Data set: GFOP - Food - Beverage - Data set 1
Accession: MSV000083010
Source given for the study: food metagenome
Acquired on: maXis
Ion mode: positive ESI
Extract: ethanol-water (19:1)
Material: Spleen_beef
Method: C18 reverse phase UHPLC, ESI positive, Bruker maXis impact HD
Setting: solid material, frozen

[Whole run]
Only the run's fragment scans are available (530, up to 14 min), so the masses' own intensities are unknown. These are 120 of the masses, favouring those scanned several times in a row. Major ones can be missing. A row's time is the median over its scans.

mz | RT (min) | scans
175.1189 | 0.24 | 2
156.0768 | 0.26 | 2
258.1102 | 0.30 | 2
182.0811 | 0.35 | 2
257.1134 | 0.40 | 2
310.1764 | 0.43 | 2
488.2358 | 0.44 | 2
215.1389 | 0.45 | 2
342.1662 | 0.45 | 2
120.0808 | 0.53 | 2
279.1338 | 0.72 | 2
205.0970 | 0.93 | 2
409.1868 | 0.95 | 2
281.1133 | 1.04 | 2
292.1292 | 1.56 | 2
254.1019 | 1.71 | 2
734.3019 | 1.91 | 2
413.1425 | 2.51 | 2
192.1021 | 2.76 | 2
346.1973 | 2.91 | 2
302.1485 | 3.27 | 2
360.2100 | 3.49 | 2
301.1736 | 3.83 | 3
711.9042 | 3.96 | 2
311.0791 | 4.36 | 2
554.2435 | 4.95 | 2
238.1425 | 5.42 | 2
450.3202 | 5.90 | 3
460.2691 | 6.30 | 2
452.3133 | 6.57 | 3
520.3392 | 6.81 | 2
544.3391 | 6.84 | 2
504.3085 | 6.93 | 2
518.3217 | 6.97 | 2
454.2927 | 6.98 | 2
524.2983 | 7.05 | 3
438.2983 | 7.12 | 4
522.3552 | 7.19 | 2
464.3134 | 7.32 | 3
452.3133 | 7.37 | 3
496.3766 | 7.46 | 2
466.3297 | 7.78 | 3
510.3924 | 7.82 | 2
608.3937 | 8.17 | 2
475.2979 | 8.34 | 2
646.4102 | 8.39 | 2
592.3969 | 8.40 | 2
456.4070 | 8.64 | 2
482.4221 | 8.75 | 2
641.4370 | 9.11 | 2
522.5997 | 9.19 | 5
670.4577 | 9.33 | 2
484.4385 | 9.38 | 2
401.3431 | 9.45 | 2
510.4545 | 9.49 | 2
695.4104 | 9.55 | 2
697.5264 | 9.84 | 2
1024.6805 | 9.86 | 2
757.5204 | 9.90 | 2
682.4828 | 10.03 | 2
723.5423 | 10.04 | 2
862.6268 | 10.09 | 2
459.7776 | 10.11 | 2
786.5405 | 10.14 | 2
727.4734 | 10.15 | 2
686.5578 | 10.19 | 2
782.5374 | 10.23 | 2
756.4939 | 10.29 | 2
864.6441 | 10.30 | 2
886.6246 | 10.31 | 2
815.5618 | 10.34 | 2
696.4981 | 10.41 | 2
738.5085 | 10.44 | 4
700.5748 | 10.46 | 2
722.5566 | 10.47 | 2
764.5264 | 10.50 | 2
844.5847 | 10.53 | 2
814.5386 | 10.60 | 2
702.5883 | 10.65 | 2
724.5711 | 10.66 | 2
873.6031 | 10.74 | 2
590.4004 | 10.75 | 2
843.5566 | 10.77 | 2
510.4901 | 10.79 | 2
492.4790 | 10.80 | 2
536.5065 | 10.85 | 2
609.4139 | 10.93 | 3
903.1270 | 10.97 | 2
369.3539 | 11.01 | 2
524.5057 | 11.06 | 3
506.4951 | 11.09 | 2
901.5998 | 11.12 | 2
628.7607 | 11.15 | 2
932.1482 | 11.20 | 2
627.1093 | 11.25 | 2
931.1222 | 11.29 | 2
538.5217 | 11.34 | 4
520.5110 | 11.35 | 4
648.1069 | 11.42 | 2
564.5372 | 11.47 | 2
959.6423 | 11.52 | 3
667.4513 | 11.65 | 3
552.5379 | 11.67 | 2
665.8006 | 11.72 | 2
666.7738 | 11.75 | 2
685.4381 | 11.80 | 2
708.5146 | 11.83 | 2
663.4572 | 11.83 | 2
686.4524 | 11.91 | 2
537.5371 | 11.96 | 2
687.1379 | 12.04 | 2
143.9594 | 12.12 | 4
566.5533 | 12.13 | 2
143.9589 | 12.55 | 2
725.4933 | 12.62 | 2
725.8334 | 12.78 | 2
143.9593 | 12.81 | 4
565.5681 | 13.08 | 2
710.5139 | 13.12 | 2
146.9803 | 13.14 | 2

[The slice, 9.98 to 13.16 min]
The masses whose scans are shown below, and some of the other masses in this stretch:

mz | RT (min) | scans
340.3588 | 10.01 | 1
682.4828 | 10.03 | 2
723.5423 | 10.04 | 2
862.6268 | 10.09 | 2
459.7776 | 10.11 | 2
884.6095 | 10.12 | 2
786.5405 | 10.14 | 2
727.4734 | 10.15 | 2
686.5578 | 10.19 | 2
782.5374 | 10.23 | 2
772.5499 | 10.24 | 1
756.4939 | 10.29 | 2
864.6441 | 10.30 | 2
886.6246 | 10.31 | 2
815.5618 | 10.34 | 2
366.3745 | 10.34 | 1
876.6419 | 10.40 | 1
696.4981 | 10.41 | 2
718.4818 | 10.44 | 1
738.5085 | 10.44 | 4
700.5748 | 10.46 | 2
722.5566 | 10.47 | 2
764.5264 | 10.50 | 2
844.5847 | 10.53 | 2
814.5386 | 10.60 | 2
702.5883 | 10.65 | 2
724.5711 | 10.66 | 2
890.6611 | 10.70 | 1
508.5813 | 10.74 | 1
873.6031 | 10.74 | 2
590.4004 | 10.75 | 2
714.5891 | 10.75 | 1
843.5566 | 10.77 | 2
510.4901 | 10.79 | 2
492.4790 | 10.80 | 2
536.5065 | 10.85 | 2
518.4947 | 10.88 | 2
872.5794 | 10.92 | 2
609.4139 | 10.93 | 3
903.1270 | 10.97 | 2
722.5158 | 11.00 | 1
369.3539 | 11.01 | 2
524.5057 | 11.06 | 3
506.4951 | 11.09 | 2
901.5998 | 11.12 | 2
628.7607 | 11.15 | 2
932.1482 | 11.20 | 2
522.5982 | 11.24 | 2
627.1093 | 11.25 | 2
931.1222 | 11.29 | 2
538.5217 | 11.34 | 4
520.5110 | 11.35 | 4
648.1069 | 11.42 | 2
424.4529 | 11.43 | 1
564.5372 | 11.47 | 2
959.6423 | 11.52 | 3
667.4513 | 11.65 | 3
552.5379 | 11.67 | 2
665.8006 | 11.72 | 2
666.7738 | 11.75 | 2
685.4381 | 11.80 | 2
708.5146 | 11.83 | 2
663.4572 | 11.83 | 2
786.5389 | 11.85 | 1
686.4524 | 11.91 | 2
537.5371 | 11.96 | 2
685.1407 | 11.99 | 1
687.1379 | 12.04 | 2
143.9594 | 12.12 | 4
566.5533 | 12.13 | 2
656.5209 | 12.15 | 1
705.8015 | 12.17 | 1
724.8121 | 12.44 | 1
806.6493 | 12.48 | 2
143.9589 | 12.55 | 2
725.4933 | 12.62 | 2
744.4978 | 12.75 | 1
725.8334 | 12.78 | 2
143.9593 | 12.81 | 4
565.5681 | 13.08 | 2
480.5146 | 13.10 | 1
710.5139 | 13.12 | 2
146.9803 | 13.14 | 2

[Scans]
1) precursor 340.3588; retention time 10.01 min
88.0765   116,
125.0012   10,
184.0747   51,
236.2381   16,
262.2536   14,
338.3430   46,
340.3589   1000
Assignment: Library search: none. Tentative formulas, best first: C22H46NO+ 0.53. If right, neutral C22H45NO, [M+H]+. Low-mass fragments fit 88.0765 C4H10NO+.

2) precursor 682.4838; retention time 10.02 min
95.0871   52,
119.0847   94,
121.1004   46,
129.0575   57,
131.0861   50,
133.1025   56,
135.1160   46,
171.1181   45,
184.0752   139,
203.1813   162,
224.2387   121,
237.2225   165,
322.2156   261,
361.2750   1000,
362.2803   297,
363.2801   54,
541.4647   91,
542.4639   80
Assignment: Ion formula C38H69NO7P+; adduct and structure open. Class: Glycerophospholipids.
Fragment ions:
  541.4647 = C36H61O3+
  361.2750 = C23H37O3+
  237.2225 = C16H29O+
  224.2387 = C15H30N+
  184.0752 = C12H10NO+
  135.1160 = C10H15+
  131.0861 = C10H11+
  121.1004 = C9H13+
  119.0847 = C9H11+

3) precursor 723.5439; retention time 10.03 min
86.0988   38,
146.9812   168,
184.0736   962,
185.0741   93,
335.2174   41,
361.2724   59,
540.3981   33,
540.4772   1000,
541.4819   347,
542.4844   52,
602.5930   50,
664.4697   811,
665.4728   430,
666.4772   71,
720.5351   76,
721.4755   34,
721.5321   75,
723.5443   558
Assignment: Ion formula C39H77N2NaO6P+; adduct and structure open. Class: Sphingolipids.
Fragment ions:
  723.5443 = precursor
  664.4697 = C36H68NNaO6P+ (loss of C3H9N)

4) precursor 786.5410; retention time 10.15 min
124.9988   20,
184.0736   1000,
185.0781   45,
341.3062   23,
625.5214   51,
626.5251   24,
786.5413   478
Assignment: Ion formula probably C46H77NO7P+. Another ion of the same compound would help confirm this.
Fragment ions:
  786.5413 = precursor
  184.0736 = C5H15NO4P+

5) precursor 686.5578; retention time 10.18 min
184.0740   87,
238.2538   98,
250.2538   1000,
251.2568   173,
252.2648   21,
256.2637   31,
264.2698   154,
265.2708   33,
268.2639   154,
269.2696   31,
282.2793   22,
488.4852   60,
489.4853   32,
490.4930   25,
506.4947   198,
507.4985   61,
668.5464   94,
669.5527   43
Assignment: A weak lead: HexCer 33:1;O2, C39H75NO8, [M+H]+.
Fragment ions:
  668.5464 = C39H74NO7+ (loss of H2O)
  506.4947 = C33H64NO2+
  488.4852 = C33H62NO+
  268.2639 = C17H34NO+
  264.2698 = C18H34N+
  250.2538 = C17H32N+
  238.2538 = C16H32N+

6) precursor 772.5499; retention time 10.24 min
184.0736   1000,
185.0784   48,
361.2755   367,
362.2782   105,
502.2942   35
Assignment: [M+H]+ of PC 34:3;O, C42H78NO9P.
Fragment ions:
  361.2755 = C23H37O3+
  184.0736 = C5H15NO4P+

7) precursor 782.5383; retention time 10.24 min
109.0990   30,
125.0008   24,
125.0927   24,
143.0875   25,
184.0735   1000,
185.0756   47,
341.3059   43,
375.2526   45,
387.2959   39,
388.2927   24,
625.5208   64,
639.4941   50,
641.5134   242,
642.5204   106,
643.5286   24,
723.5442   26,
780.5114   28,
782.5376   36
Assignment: Ion formula probably C43H77NO9P+. Class: Glycerophospholipids.
Fragment ions:
  782.5376 = precursor
  642.5204 = C37H73NO5P+
  641.5134 = C41H69O5+
  375.2526 = C23H35O4+
  341.3059 = C21H41O3+
  184.0735 = C5H15NO4P+

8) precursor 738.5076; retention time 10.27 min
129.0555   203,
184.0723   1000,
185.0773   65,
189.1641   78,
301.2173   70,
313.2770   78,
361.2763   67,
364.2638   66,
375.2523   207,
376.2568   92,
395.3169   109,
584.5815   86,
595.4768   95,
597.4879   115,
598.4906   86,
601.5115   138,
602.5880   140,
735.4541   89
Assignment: Ion formula probably C41H73NO8P+. Class: Glycerophospholipids.
Fragment ions:
  597.4879 = C39H65O4+
  395.3169 = C24H43O4+
  375.2523 = C23H35O4+
  364.2638 = C25H34NO+
  301.2173 = C20H29O2+
  189.1641 = C14H21+
  184.0723 = C5H15NO4P+
  129.0555 = C6H9O3+

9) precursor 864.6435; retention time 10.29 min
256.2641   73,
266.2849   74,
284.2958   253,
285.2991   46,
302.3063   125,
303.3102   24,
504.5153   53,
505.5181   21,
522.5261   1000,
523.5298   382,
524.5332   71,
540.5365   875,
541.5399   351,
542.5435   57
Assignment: A weak lead: Hex2Cer 34:0;O2, C46H89NO13, [M+H]+.
Fragment ions:
  540.5365 = C34H70NO3+
  522.5261 = C34H68NO2+
  504.5153 = C34H66NO+
  302.3063 = C18H40NO2+
  284.2958 = C18H38NO+
  266.2849 = C18H36N+
  256.2641 = C16H34NO+

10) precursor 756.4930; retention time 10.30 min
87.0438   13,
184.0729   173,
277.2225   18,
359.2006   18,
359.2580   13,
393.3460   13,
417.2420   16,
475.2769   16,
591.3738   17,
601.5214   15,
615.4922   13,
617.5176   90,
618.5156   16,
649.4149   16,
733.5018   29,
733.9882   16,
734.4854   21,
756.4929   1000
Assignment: Likely the lipid PC 36:8 (C44H72NO8P, [M+H-H2O]+). This scan alone may not settle the call.
Fragment ions:
  756.4929 = precursor
  359.2580 = C23H35O3+
  359.2006 = C25H27O2+
  184.0729 = C5H15NO4P+
  87.0438 = C4H7O2+

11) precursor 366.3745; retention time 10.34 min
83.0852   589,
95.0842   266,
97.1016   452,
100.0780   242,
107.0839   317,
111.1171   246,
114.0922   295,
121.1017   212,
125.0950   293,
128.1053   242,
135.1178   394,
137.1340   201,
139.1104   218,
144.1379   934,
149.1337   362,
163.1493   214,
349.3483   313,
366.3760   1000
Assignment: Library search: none. Tentative formulas, best first: C24H48NO+ 0.71. If right, neutral C24H47NO, [M+H]+. Assuming C24H48NO+: fragment formulas: 349.3483 C24H45O+, 144.1379 C8H18NO+, 135.1178 C10H15+, 125.0950 C8H13O+, 121.1017 C9H13+, 114.0922 C6H12NO+, 111.1171 C8H15+, 97.1016 C7H13+, 83.0852 C6H11+. Neutral losses: NH3 to 349.3483.

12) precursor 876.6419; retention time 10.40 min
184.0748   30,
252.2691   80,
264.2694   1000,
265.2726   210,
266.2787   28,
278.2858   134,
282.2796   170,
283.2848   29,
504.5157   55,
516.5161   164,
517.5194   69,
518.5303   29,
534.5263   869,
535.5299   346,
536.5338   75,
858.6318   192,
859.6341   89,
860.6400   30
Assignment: A weak lead: Hex2Cer 35:1;O2, C47H89NO13, [M+H]+.
Fragment ions:
  858.6318 = C47H88NO12+ (loss of H2O)
  534.5263 = C35H68NO2+
  516.5161 = C35H66NO+
  504.5157 = C34H66NO+
  282.2796 = C18H36NO+
  278.2858 = C19H36N+
  264.2694 = C18H34N+
  252.2691 = C17H34N+

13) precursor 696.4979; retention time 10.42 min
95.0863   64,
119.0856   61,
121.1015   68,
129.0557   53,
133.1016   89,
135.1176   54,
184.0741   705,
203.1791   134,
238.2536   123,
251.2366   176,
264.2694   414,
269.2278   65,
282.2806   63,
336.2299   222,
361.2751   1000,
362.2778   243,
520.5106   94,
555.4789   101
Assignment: Ion formula C39H71NO7P+; adduct and structure open. Class: Glycerophospholipids.
Fragment ions:
  555.4789 = C37H63O3+
  520.5106 = C34H66NO2+
  361.2751 = C23H37O3+
  282.2806 = C18H36NO+
  269.2278 = C20H29+
  264.2694 = C18H34N+
  251.2366 = C17H31O+
  238.2536 = C16H32N+
  203.1791 = C15H23+
  184.0741 = C5H15NO4P+
  135.1176 = C10H15+
  133.1016 = C10H13+
  121.1015 = C9H13+
  119.0856 = C9H11+
  95.0863 = C7H11+

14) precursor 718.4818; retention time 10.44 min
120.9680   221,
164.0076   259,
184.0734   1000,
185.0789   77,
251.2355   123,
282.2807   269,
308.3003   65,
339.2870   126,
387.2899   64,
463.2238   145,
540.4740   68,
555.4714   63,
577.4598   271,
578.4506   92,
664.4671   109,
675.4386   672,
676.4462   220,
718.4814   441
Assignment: Precursor ion composition C41H69NO7P+; no structure assigned.
Fragment ions:
  718.4814 = precursor
  676.4462 = C39H65O7P+•
  675.4386 = C39H64O7P+ (loss of C2H5N)
  664.4671 = C38H67NO6P+ (loss of C3H2O)
  463.2238 = C25H36O6P+
  387.2899 = C25H39O3+
  339.2870 = C21H39O3+
  282.2807 = C18H36NO+
  251.2355 = C17H31O+
  184.0734 = C5H15NO4P+
  120.9680 = C2H2O4P+

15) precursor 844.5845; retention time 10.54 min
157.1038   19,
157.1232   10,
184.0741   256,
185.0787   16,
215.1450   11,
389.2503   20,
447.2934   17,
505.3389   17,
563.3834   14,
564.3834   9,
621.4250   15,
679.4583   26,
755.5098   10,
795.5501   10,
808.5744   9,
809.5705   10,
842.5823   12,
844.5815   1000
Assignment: Ion formula probably C49H83NO8P+. This scan alone may not settle the call.
Fragment ions:
  844.5815 = precursor
  621.4250 = C36H62O6P+
  563.3834 = C33H56O5P+
  184.0741 = C5H15NO4P+
  157.1232 = C9H17O2+

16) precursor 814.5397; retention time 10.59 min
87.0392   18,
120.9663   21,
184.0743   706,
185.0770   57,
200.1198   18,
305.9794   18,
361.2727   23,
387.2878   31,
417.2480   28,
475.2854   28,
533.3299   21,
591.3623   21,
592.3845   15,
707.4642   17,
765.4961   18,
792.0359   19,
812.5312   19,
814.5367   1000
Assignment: Ion formula probably C47H77NO8P+. Class: Glycerophospholipids. This scan alone may not settle the call.
Fragment ions:
  814.5367 = precursor
  387.2878 = C25H39O3+
  184.0743 = C5H15NO4P+

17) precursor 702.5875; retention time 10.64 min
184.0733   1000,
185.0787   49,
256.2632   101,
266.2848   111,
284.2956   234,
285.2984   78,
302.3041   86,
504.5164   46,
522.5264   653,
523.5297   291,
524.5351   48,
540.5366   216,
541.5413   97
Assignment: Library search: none. Formula: undetermined. Neutral losses: C6H10O5 to 540.5366, C6H12O6 to 522.5264.

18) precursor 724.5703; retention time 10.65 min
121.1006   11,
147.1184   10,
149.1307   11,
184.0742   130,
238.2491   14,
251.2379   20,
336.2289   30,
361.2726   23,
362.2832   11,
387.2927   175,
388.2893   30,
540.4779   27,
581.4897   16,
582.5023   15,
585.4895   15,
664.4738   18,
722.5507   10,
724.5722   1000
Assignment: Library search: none. Formula: undetermined. Low-mass fragments fit 121.1006 C9H13+.

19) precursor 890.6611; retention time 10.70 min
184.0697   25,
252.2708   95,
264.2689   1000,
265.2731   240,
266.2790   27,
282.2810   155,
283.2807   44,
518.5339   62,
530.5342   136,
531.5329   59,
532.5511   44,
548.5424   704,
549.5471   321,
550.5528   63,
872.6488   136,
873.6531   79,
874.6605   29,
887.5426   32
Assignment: Likely formula C48H91NO13 ([M+H]+, ion C48H92NO13+). Class: Sphingolipids.
Fragment ions:
  872.6488 = C48H90NO12+ (loss of H2O)
  548.5424 = C36H70NO2+
  264.2689 = C18H34N+

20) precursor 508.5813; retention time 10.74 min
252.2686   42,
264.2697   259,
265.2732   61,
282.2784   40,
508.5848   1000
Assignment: Ion formula probably C35H74N+.

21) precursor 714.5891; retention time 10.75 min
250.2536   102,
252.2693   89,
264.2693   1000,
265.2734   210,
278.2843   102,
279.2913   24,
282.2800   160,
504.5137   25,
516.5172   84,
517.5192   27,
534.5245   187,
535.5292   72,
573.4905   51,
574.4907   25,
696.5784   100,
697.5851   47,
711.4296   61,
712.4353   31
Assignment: hexosylceramide; HexCer 18:1;O2/17:0; C41H79NO8; [M+H]+.
Fragment ions:
  696.5784 = C41H78NO7+ (loss of H2O)
  534.5245 = C35H68NO2+
  516.5172 = C35H66NO+
  282.2800 = C18H36NO+
  278.2843 = C19H36N+
  264.2693 = C18H34N+
  252.2693 = C17H34N+
  250.2536 = C17H32N+

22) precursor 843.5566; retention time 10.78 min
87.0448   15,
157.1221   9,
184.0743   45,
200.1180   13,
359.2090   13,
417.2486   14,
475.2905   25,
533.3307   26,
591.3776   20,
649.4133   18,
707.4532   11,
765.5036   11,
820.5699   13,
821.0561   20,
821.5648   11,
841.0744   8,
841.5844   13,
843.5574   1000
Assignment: Ion formula probably C46H81N2NaO8P+. Another ion of the same compound would help confirm this.
Fragment ions:
  843.5574 = precursor
  820.5699 = C46H81N2O8P+•
  649.4133 = C36H60NO7P+•
  533.3307 = C24H51N2NaO7P+
  157.1221 = C9H17O2+
  87.0448 = C4H7O2+

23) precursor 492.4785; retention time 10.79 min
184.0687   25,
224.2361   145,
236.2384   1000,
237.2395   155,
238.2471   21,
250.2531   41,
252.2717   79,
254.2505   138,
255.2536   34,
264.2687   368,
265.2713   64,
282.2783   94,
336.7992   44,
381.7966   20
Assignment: Cer 32:1;O2, C32H63NO3, [M+H-H2O]+; ceramide by its class-specific fragments. Only the total of carbons and double bonds is known.
Fragment ions:
  282.2783 = C18H36NO+
  264.2687 = C18H34N+
  250.2531 = C17H32N+
  236.2384 = C16H30N+
  224.2361 = C15H30N+

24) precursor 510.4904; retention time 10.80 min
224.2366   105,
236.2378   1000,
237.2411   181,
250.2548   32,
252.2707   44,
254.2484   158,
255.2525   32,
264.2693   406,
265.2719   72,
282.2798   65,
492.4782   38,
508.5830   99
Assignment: Comes out with scan 23, and the two masses fit one molecule, C32H63NO3, as [M+H-H2O]+ there and [M+H]+ here. [M+H]+ of Cer 32:1;O2, C32H63NO3 (rule-based lipid annotation). Sum composition; the individual chains are not resolved.
Fragment ions:
  282.2798 = C18H36NO+
  264.2693 = C18H34N+
  254.2484 = C16H32NO+
  236.2378 = C16H30N+
  224.2366 = C15H30N+

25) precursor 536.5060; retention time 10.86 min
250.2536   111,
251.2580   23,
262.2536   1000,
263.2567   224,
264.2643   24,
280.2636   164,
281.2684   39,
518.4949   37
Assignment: A weak lead: Cer 34:2;O2, C34H65NO3, [M+H]+.
Fragment ions:
  280.2636 = C18H34NO+
  262.2536 = C18H32N+
  250.2536 = C17H32N+

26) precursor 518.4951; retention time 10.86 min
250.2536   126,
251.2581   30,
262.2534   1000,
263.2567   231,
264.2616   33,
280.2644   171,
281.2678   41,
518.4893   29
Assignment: Comes out with scan 25, and together they fit one molecule, C34H65NO3, as [M+H]+ there and [M+H-H2O]+ here. That would make the ion C34H64NO2+.
Fragment ions:
  518.4893 = precursor
  280.2644 = C18H34NO+
  262.2534 = C18H32N+
  250.2536 = C17H32N+

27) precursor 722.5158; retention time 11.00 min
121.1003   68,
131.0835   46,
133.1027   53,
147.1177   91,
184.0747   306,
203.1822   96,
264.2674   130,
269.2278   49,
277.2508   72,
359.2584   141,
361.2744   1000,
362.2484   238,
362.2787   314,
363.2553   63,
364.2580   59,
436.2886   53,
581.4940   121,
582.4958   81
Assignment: Ion formula C41H73NO7P+; adduct and structure open. Class: Glycerophospholipids.
Fragment ions:
  581.4940 = C39H65O3+
  362.2484 = C25H32NO+
  361.2744 = C23H37O3+
  359.2584 = C23H35O3+
  277.2508 = C19H33O+
  269.2278 = C20H29+
  264.2674 = C18H34N+
  184.0747 = C12H10NO+
  147.1177 = C11H15+
  121.1003 = C9H13+

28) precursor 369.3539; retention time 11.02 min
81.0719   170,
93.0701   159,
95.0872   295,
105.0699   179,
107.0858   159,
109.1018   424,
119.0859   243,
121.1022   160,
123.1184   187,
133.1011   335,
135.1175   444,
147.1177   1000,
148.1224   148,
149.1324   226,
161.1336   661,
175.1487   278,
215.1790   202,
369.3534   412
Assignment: Likely formula C27H48O2 ([M+H-2H2O]+, ion C27H45+). Class: Steroids and steroid derivatives.
Fragment ions:
  369.3534 = precursor
  215.1790 = C16H23+
  175.1487 = C13H19+
  149.1324 = C11H17+
  147.1177 = C11H15+
  135.1175 = C10H15+
  133.1011 = C10H13+
  121.1022 = C9H13+
  119.0859 = C9H11+
  109.1018 = C8H13+
  107.0858 = C8H11+
  105.0699 = C8H9+
  93.0701 = C7H9+
Possible structures for C27H48O2 [M+H-2H2O]+ (probability):
  5-beta-cholestan-3-beta,6-beta-diol, CC(C)CCCC(C)C1CCC2C3CC(O)C4CC(O)CCC4(C)C3CCC12C 0.13
  CC(C)CCCC(C)C1CCC2C3CCC4CC(O)CC(O)C4(C)C3CCC12C 0.06
  5beta-cholestane-3alpha,7alpha-diol, CC(C)CCCC(C)C1CCC2C3C(O)CC4CC(O)CCC4(C)C3CCC12C 0.05
  5alpha-Hydroxycholesterol, CC(C)CCCC(C)C1CCC2C3CCC4(O)CC(O)CCC4(C)C3CCC12C 0.05
  not listed 0.71

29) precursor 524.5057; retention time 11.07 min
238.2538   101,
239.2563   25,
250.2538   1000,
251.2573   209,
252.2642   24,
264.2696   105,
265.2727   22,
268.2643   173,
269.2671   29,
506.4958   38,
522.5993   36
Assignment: Likely formula C33H65NO3 ([M+H]+, ion C33H66NO3+). Class: Sphingolipids.
Fragment ions:
  268.2643 = C17H34NO+
  264.2696 = C18H34N+
  250.2538 = C17H32N+
  238.2538 = C16H32N+

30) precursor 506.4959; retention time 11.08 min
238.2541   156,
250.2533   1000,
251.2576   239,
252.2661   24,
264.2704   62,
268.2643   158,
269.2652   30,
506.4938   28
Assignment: Elutes with scan 29, and together they fit one molecule, C33H65NO3, as [M+H]+ there and [M+H-H2O]+ here. The ion is then C33H64NO2+.
Fragment ions:
  506.4938 = precursor
  268.2643 = C17H34NO+
  250.2533 = C17H32N+
  238.2541 = C16H32N+

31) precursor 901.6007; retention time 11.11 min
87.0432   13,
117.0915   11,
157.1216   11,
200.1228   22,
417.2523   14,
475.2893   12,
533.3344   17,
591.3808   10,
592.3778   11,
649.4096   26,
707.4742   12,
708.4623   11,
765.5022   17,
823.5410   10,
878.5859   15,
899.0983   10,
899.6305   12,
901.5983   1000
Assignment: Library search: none. Formula: undetermined. Low-mass fragments fit 117.0915 C6H13O2+, 87.0432 C4H7O2+.

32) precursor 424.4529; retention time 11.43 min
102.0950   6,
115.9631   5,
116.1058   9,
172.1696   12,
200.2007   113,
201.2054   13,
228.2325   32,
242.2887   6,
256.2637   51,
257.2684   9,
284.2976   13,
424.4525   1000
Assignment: Likely formula C28H57NO ([M+H]+, ion C28H58NO+). Class: Fatty Acyls.
Fragment ions:
  424.4525 = precursor
  256.2637 = C16H34NO+
  228.2325 = C14H30NO+
  200.2007 = C12H26NO+
  172.1696 = C10H22NO+
  116.1058 = C6H14NO+
Possible structures for C28H57NO [M+H]+ (probability):
  N-hexadecyldodecanamide, CCCCCCCCCCCCCCCCNC(=O)CCCCCCCCCCC 0.46
  N-dodecylhexadecanamide, CCCCCCCCCCCCCCCC(=O)NCCCCCCCCCCCC 0.14
  N-octadecyldecanamide, CCCCCCCCCCCCCCCCCCNC(=O)CCCCCCCCC 0.07
  N-octylicosanamide, CCCCCCCCCCCCCCCCCCCC(=O)NCCCCCCCC 0.04
  N-tetradecyltetradecanamide, CCCCCCCCCCCCCCNC(=O)CCCCCCCCCCCCC 0.03
  not listed 0.26

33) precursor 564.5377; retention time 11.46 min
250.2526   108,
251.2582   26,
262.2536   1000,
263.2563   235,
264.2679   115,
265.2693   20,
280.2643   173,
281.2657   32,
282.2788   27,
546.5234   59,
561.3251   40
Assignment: Likely formula C36H69NO3 ([M+H]+, ion C36H70NO3+). Class: Sphingolipids.
Fragment ions:
  546.5234 = C36H68NO2+ (loss of H2O)
  280.2643 = C18H34NO+
  264.2679 = C18H34N+
  262.2536 = C18H32N+
  250.2526 = C17H32N+

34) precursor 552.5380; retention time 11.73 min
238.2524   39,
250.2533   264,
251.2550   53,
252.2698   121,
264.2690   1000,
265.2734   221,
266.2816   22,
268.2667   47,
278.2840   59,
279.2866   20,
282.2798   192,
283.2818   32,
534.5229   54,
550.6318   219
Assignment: Fragments are those of a ceramide. Mass fits Cer 18:1;O2/17:0, C35H69NO3, as [M+H]+.
Fragment ions:
  534.5229 = C35H68NO2+ (loss of H2O)
  282.2798 = C18H36NO+
  278.2840 = C19H36N+
  264.2690 = C18H34N+
  252.2698 = C17H34N+
  250.2533 = C17H32N+

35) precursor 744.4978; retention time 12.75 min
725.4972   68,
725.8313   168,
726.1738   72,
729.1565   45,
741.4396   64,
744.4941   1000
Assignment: Ion formula probably C41H72NNaO7P+. Another ion of the same compound would help confirm this.

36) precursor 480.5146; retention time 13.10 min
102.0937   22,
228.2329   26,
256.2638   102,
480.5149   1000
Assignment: Ion formula C32H66NO+; adduct and structure open.
Fragment ions:
  480.5149 = precursor
  256.2638 = C16H34NO+
  228.2329 = C14H30NO+
Possible structures for C32H65NO [M+H]+ (probability):
  N-hexadecylhexadecanamide, CCCCCCCCCCCCCCCCNC(=O)CCCCCCCCCCCCCCC 0.33
  2-ethyl-N-hexadecyltetradecanamide, CCCCCCCCCCCCCCCCNC(=O)C(CC)CCCCCCCCCCCC 0.06
  N-octadecyltetradecanamide, CCCCCCCCCCCCCCCCCCNC(=O)CCCCCCCCCCCCC 0.05
  not listed 0.56

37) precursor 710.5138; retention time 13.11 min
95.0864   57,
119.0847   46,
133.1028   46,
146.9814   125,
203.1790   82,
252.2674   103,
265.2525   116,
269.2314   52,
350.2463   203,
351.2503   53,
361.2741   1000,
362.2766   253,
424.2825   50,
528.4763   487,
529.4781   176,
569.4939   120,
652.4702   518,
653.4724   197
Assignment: Ion formula probably C40H73NO7P+.
Fragment ions:
  652.4702 = C37H67NO6P+ (loss of C3H6O)
  569.4939 = C38H65O3+
  528.4763 = C35H62NO2+
  424.2825 = C20H43NO6P+
  361.2741 = C23H37O3+
  265.2525 = C18H33O+
  252.2674 = C17H34N+
  203.1790 = C15H23+
  119.0847 = C9H11+
  95.0864 = C7H11+

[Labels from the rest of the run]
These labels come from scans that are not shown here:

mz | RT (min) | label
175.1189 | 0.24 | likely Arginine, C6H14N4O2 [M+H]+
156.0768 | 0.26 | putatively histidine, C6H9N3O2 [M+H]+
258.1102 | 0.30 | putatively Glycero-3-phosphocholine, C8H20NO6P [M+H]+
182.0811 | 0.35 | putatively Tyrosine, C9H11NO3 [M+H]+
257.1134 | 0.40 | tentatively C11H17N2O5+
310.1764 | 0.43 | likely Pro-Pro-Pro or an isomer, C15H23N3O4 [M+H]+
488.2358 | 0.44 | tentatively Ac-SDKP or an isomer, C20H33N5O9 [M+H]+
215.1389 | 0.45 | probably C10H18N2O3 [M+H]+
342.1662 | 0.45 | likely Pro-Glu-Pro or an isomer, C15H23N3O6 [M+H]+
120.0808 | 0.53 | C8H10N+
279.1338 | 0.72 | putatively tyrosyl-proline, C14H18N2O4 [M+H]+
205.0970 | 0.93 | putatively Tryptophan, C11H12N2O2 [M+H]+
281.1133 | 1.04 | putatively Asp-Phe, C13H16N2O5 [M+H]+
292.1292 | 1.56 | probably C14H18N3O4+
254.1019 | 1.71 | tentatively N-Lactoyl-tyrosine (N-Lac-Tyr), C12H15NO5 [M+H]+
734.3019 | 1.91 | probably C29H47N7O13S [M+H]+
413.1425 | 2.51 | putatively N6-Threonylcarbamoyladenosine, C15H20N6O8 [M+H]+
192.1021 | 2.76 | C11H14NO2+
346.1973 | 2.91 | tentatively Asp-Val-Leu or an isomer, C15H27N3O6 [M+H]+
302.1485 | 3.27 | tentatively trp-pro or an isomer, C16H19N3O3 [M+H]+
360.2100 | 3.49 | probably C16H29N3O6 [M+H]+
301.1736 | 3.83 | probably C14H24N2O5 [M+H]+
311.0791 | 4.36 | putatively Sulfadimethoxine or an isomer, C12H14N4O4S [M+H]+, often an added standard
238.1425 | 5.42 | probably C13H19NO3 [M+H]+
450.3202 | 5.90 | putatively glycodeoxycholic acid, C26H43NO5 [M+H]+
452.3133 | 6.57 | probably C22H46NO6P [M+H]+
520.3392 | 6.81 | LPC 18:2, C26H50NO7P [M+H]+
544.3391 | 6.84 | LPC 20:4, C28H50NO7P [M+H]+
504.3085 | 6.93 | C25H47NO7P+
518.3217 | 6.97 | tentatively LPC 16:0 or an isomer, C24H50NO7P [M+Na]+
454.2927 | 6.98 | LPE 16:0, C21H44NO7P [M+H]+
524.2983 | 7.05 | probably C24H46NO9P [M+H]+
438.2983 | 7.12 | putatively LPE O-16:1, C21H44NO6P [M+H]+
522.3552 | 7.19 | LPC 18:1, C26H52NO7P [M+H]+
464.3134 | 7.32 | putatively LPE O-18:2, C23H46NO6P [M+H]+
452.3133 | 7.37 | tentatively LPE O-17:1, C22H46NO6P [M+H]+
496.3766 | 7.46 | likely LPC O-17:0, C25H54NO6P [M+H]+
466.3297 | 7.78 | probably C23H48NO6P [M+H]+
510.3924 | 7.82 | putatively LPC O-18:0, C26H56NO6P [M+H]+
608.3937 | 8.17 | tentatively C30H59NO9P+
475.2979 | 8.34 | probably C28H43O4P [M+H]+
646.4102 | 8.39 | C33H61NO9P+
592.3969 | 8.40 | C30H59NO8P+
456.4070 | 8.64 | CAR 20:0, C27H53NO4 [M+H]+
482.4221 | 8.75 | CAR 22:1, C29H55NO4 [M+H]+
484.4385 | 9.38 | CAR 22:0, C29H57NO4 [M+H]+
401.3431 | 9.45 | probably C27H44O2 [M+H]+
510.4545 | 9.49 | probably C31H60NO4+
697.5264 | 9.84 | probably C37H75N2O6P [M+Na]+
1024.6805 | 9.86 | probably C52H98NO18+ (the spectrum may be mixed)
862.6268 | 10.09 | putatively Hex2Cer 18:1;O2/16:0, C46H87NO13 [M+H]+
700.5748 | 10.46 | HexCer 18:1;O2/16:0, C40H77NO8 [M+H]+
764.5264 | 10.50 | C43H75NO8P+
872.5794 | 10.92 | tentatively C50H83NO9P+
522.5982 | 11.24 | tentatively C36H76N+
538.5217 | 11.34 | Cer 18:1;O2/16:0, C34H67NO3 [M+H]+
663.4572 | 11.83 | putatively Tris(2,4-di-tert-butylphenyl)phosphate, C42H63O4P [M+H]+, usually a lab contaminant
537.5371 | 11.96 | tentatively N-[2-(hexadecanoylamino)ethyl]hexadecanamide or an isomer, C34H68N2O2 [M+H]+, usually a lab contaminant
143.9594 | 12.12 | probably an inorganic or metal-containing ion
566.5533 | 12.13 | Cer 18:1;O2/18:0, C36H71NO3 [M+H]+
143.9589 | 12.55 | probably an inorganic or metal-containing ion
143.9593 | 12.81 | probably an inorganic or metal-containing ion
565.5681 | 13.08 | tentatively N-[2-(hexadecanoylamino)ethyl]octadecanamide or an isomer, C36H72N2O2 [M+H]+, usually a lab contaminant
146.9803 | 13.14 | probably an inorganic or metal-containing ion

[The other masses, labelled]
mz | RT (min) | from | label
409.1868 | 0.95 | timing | probably [2M+H]+ of the molecule that gives 205.0970 (putatively Tryptophan)
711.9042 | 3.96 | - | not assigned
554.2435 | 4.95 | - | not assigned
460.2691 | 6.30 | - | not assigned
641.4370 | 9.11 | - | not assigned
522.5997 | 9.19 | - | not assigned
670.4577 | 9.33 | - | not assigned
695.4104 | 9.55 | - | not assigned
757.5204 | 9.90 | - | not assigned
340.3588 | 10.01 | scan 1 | not assigned
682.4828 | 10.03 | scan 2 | C38H69NO7P+
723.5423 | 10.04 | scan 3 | C39H77N2NaO6P+
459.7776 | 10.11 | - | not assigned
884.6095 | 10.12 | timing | probably [M+Na]+ of the molecule that gives 862.6268 (putatively Hex2Cer 18:1;O2/16:0)
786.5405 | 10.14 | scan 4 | tentatively C46H77NO7P+
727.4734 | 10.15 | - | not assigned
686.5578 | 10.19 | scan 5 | tentatively HexCer 33:1;O2, C39H75NO8 [M+H]+
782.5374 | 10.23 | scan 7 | tentatively C43H77NO9P+
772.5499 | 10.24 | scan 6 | PC 34:3;O, C42H78NO9P [M+H]+
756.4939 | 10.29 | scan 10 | likely PC 36:8, C44H72NO8P [M+H-H2O]+
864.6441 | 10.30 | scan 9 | tentatively Hex2Cer 34:0;O2, C46H89NO13 [M+H]+
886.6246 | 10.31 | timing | probably [M+Na]+ of the molecule that gives 864.6441 (tentatively Hex2Cer 34:0;O2)
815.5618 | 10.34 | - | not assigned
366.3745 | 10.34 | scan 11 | not assigned
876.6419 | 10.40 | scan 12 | tentatively Hex2Cer 35:1;O2, C47H89NO13 [M+H]+
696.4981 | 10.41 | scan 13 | C39H71NO7P+
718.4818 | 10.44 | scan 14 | C41H69NO7P+
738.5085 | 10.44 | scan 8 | tentatively C41H73NO8P+
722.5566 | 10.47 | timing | probably [M+Na]+ of the molecule that gives 700.5748 (HexCer 18:1;O2/16:0)
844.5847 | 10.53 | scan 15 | tentatively C49H83NO8P+
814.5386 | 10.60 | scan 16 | tentatively C47H77NO8P+
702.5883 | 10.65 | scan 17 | not assigned
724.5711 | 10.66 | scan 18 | not assigned
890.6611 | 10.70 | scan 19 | probably C48H91NO13 [M+H]+
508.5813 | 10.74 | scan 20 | tentatively C35H74N+
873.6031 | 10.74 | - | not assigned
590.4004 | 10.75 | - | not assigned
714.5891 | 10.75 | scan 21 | HexCer 18:1;O2/17:0, C41H79NO8 [M+H]+
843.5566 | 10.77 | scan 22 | tentatively C46H81N2NaO8P+
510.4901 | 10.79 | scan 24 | Cer 32:1;O2, C32H63NO3 [M+H]+
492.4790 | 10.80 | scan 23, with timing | probably [M+H-H2O]+ of the molecule that gives 510.4901 (Cer 32:1;O2)
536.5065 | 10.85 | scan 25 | tentatively Cer 34:2;O2, C34H65NO3 [M+H]+
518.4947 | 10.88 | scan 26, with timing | probably [M+H-H2O]+ of the molecule that gives 536.5065 (tentatively Cer 34:2;O2)
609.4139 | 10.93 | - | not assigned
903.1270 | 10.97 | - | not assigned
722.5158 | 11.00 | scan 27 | C41H73NO7P+
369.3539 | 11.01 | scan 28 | probably C27H48O2 [M+H-2H2O]+
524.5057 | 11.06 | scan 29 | probably C33H65NO3 [M+H]+
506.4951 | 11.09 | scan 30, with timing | probably [M+H-H2O]+ of the molecule that gives 524.5057 (C33H65NO3)
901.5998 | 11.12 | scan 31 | not assigned
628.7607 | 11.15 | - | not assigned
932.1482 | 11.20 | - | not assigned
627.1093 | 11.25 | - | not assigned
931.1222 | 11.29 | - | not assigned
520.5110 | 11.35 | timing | probably [M+H-H2O]+ of the molecule that gives 538.5217 (Cer 18:1;O2/16:0)
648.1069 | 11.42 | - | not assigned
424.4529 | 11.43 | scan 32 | probably C28H57NO [M+H]+
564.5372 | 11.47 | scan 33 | probably C36H69NO3 [M+H]+
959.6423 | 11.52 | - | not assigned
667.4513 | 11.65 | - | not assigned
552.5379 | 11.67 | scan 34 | Cer 18:1;O2/17:0, C35H69NO3 [M+H]+
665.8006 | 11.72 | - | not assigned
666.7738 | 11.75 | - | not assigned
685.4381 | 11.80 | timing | probably [M+Na]+ of the molecule that gives 663.4572 (putatively Tris(2,4-di-tert-butylphenyl)phosphate), usually a lab contaminant
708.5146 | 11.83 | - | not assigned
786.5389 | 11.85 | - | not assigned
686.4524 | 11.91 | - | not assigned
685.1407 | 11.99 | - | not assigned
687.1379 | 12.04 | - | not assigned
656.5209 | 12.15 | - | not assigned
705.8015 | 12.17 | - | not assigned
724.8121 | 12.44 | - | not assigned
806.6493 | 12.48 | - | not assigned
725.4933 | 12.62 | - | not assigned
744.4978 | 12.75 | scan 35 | tentatively C41H72NNaO7P+
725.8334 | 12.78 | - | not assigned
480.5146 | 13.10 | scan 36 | C32H66NO+
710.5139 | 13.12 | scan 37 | tentatively C40H73NO7P+

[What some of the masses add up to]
- At 0.93 min, 2 masses probably come from one molecule, putatively Tryptophan (C11H12N2O2): 205.0970 [M+H]+ and 409.1868 [2M+H]+.
- At 10.09 min, 2 masses probably come from one molecule, putatively Hex2Cer 18:1;O2/16:0 (C46H87NO13): 862.6268 [M+H]+ and 884.6095 [M+Na]+.
- At 10.30 min, 2 masses probably come from one molecule, tentatively Hex2Cer 34:0;O2 (C46H89NO13): 864.6441 [M+H]+ and 886.6246 [M+Na]+.
- At 10.46 min, 2 masses probably come from one molecule, HexCer 18:1;O2/16:0 (C40H77NO8): 700.5748 [M+H]+ and 722.5566 [M+Na]+.
- At 10.79 min, 2 masses probably come from one molecule, Cer 32:1;O2 (C32H63NO3): 510.4901 [M+H]+ and 492.4790 [M+H-H2O]+.
- At 10.85 min, 2 masses probably come from one molecule, tentatively Cer 34:2;O2 (C34H65NO3): 536.5065 [M+H]+ and 518.4947 [M+H-H2O]+.
- At 11.06 min, 2 masses probably come from one molecule, C33H65NO3: 524.5057 [M+H]+ and 506.4951 [M+H-H2O]+.
- At 11.34 min, 2 masses probably come from one molecule, Cer 18:1;O2/16:0 (C34H67NO3): 538.5217 [M+H]+ and 520.5110 [M+H-H2O]+.
- At 11.83 min, 2 masses probably come from one molecule, putatively Tris(2,4-di-tert-butylphenyl)phosphate (C42H63O4P), usually a lab contaminant: 663.4572 [M+H]+ and 685.4381 [M+Na]+.